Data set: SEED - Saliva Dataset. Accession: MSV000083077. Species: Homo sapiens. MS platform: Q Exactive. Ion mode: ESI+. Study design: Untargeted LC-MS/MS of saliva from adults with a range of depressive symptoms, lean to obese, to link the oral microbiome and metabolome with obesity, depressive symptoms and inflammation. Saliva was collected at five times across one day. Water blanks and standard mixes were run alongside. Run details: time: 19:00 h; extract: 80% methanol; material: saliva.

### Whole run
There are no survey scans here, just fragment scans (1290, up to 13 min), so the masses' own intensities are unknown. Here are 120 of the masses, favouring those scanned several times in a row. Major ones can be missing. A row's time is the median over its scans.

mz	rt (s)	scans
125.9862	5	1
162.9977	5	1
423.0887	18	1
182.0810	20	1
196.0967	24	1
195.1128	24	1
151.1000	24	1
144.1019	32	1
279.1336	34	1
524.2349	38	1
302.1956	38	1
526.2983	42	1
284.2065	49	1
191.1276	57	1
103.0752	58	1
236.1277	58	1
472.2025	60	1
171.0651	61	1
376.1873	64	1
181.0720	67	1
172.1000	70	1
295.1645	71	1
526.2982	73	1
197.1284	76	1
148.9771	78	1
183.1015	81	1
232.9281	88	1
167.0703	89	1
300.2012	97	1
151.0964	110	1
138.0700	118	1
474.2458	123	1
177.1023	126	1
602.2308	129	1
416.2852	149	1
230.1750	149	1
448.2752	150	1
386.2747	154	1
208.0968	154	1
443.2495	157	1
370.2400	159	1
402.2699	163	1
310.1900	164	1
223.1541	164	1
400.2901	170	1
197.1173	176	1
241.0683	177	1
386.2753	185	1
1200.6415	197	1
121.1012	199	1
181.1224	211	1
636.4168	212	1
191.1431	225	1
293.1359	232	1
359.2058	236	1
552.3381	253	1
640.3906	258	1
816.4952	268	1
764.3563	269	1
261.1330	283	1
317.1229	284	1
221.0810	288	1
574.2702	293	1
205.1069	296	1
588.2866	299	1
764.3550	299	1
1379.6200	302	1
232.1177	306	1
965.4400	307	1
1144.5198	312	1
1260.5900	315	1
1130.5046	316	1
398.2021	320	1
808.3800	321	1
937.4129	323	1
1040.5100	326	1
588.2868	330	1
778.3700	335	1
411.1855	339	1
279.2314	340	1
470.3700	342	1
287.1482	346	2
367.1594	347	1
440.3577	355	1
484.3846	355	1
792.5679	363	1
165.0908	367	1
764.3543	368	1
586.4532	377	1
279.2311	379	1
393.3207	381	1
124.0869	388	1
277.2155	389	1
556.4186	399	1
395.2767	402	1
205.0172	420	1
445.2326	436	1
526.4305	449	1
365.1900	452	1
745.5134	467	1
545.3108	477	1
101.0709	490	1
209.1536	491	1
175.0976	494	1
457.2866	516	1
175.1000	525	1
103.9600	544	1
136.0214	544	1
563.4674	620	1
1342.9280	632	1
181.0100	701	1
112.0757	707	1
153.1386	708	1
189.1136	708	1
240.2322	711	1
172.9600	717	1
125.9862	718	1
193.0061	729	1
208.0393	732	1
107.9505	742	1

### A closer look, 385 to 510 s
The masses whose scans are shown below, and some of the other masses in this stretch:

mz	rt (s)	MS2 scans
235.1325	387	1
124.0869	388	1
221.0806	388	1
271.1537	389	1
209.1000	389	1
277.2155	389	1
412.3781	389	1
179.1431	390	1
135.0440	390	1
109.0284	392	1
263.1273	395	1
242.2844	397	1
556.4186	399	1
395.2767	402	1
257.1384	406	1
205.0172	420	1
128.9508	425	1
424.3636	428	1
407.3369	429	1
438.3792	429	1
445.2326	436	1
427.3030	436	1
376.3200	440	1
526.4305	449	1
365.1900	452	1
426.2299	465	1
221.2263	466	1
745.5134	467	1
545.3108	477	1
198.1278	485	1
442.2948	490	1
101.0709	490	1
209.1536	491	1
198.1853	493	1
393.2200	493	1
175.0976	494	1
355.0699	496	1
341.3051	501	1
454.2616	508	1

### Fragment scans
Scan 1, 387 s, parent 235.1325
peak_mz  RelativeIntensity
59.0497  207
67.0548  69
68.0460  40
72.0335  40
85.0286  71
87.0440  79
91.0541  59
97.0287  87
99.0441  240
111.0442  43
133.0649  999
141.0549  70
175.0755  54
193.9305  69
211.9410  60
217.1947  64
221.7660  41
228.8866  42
Likely formula C14H18O3 ([M+H]+, ion C14H19O3+).
Assigned peaks: 175.0755: C11H11O2+ loss of C3H8O; 141.0549: C7H9O3+ loss of C7H10; 133.0649: C9H9O+; 111.0442: C6H7O2+; 99.0441: C5H7O2+; 97.0287: C5H5O2+; 91.0541: C7H7+; 87.0440: C4H7O2+; 85.0286: C4H5O2+; 67.0548: C5H7+; 59.0497: C3H7O+

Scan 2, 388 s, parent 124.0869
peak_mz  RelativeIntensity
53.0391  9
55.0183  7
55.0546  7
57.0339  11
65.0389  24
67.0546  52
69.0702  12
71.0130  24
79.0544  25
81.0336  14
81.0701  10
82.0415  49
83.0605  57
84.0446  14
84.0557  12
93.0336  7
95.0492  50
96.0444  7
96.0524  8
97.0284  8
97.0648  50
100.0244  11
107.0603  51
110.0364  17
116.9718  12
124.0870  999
The ion is C6H10N3+.

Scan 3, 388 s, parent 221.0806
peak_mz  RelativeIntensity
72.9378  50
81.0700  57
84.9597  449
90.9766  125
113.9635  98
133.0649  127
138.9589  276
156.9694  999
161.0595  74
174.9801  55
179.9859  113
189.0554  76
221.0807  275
The ion is C12H13O4+. A better scan would help confirm this. Some main peaks are unassigned, so the spectrum may be mixed.

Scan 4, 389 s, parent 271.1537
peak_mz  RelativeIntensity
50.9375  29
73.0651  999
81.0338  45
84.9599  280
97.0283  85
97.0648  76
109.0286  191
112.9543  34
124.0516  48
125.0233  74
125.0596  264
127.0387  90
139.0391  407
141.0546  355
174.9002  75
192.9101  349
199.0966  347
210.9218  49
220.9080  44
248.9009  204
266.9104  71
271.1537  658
Best ion formula, uncertain: C14H23O5+. The call may need more than this one scan.
Assigned peaks: 271.1537: C14H23O5+ (precursor); 199.0966: C10H15O4+ loss of C4H8O; 141.0546: C7H9O3+; 139.0391: C7H7O3+; 127.0387: C6H7O3+; 125.0596: C7H9O2+; 125.0233: C6H5O3+; 109.0286: C6H5O2+; 97.0648: C6H9O+; 97.0283: C5H5O2+; 81.0338: C5H5O+; 73.0651: C4H9O+

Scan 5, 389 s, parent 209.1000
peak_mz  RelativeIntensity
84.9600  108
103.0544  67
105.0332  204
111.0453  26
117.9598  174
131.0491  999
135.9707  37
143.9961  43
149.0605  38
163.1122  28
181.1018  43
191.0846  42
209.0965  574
Small ions: 103.0544 C8H7+. Tentative formulas, best first: C12H17OS+, score 0.27. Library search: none.

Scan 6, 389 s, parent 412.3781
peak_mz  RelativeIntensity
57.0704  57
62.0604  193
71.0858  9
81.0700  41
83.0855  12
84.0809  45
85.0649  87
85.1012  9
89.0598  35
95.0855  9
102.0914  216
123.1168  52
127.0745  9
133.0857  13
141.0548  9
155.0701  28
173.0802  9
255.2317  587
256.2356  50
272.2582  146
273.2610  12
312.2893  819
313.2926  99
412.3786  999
Likely formula C25H49NO3 ([M+H]+, ion C25H50NO3+). Class: Fatty Acyls.
Candidates for C25H49NO3 [M+H]+, with the chance of each: 0.18 CCCCCCCCCCCCCC(=O)OCCN1C(C)(C)CC(O)CC1(C)C (in silico); 0.82 not listed
Assigned peaks: 412.3786: C25H50NO3+ (precursor); 312.2893: C19H38NO2+; 272.2582: C16H34NO2+; 255.2317: C16H31O2+; 123.1168: C9H15+; 102.0914: C5H12NO+; 85.0649: C5H9O+; 84.0809: C5H10N+; 81.0700: C6H9+; 62.0604: C2H8NO+; 57.0704: C4H9+

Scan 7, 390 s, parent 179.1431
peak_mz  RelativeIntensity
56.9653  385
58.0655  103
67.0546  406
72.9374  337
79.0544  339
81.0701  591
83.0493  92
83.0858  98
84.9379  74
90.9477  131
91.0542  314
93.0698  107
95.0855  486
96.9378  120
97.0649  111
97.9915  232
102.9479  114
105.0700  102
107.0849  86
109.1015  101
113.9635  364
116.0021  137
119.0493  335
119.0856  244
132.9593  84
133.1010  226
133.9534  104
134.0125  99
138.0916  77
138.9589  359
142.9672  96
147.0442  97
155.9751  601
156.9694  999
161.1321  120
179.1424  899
The ion is C12H19O+.

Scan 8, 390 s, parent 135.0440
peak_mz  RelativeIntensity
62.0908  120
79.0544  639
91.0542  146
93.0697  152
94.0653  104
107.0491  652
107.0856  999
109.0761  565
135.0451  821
The ion is C8H7O2+.

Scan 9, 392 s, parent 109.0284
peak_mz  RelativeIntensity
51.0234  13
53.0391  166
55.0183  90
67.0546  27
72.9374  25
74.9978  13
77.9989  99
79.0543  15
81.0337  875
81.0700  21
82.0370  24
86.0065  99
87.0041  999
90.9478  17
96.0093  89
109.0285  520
The ion is C6H5O2+.
Assigned peaks: 109.0285: C6H5O2+ (precursor); 81.0337: C5H5O+ loss of CO; 55.0183: C3H3O+ loss of C3H2O; 53.0391: C4H5+ loss of C2O2

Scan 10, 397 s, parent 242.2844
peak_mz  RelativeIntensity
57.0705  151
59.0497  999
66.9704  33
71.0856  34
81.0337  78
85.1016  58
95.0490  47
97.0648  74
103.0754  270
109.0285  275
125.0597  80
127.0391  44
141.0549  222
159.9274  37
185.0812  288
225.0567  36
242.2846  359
The ion is C16H36N+. Some main peaks are unassigned, so the spectrum may be mixed.

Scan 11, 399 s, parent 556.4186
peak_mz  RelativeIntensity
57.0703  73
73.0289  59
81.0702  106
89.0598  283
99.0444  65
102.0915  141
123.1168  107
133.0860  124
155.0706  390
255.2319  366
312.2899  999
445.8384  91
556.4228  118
Likely formula C31H57NO7 ([M+H]+, ion C31H58NO7+).
Candidates for C31H57NO7 [M+H]+, with the chance of each: 0.18 CCCCCCCCCCCCCC(=O)OCCN1C(C)(C)CC(OC(=O)CCC(=O)OCCO)CC1(C)C (in silico); 0.82 not listed
Assigned peaks: 556.4228: C31H58NO7+ (precursor); 312.2899: C19H38NO2+; 255.2319: C16H31O2+; 155.0706: C8H11O3+; 123.1168: C9H15+; 102.0915: C5H12NO+; 99.0444: C5H7O2+; 81.0702: C6H9+; 73.0289: C3H5O2+; 57.0703: C4H9+

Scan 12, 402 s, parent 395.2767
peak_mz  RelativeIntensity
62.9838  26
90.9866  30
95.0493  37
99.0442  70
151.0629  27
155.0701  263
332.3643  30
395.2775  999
Small ions: 155.0701 C8H11O3+, 99.0442 C5H7O2+, 95.0493 C6H7O+. Tentative formulas, best first: C21H40NaO5+, score 0.11. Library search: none.

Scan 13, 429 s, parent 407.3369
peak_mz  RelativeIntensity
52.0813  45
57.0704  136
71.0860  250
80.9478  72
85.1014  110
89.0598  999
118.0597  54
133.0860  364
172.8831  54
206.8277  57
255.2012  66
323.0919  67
Likely Laureth-5, CCCCCCCCCCCCOCCOCCOCCOCCOCCO or a close isomer (C22H46O6, [M+H]+). Class: Organooxygen compounds.
Assigned peaks: 85.1014: C6H13+; 71.0860: C5H11+; 57.0704: C4H9+

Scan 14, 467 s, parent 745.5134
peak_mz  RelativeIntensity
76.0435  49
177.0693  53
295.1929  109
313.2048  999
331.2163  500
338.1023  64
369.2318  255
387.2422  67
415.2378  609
Tentative formulas, best first: C39H74N2O9P+, score 0.10. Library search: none.

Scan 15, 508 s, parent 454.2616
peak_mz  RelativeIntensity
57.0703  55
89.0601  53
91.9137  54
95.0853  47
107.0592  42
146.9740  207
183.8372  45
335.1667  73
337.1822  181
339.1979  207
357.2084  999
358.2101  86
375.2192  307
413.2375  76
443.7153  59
Small ions: 89.0601 C4H9O2+, 57.0703 C4H9+. No formula scored well. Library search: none.

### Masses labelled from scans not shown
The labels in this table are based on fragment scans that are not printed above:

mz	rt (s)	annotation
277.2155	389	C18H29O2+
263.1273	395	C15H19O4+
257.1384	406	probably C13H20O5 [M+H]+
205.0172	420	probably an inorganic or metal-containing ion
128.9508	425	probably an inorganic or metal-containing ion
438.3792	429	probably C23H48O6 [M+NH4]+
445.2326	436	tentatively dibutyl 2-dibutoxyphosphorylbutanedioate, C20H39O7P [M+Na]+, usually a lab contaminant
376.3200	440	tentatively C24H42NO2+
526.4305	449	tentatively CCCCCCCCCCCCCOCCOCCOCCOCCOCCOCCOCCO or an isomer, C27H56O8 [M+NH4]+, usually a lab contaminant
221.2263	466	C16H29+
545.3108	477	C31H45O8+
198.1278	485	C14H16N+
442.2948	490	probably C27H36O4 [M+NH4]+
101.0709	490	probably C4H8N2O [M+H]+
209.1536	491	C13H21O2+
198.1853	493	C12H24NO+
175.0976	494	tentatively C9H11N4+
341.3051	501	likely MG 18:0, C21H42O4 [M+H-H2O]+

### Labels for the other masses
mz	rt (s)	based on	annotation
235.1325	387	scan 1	probably C14H18O3 [M+H]+
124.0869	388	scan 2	probably C6H10N3+
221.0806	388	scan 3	probably C12H13O4+ (the spectrum may be mixed)
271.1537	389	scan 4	tentatively C14H23O5+
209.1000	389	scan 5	unlabelled
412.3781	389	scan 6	probably C25H49NO3 [M+H]+
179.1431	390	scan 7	probably C12H19O+
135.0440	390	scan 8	probably C8H7O2+
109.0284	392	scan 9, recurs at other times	C6H5O2+ (perhaps background, or a peak's tail)
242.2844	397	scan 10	probably C16H36N+ (the spectrum may be mixed)
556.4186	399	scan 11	probably C31H57NO7 [M+H]+
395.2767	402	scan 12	unlabelled
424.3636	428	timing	probably [M+NH4]+ of the molecule that gives 407.3369 (likely Laureth-5 or an isomer), usually a lab contaminant
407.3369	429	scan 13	likely Laureth-5 or an isomer, C22H46O6 [M+H]+, usually a lab contaminant
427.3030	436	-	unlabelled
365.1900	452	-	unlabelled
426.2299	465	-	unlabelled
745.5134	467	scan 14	unlabelled
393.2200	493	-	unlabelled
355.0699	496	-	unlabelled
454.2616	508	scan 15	unlabelled

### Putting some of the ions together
- At 429 s, 2 masses probably come from one molecule, likely Laureth-5 or an isomer (C22H46O6), usually a lab contaminant: 407.3369 [M+H]+ and 424.3636 [M+NH4]+.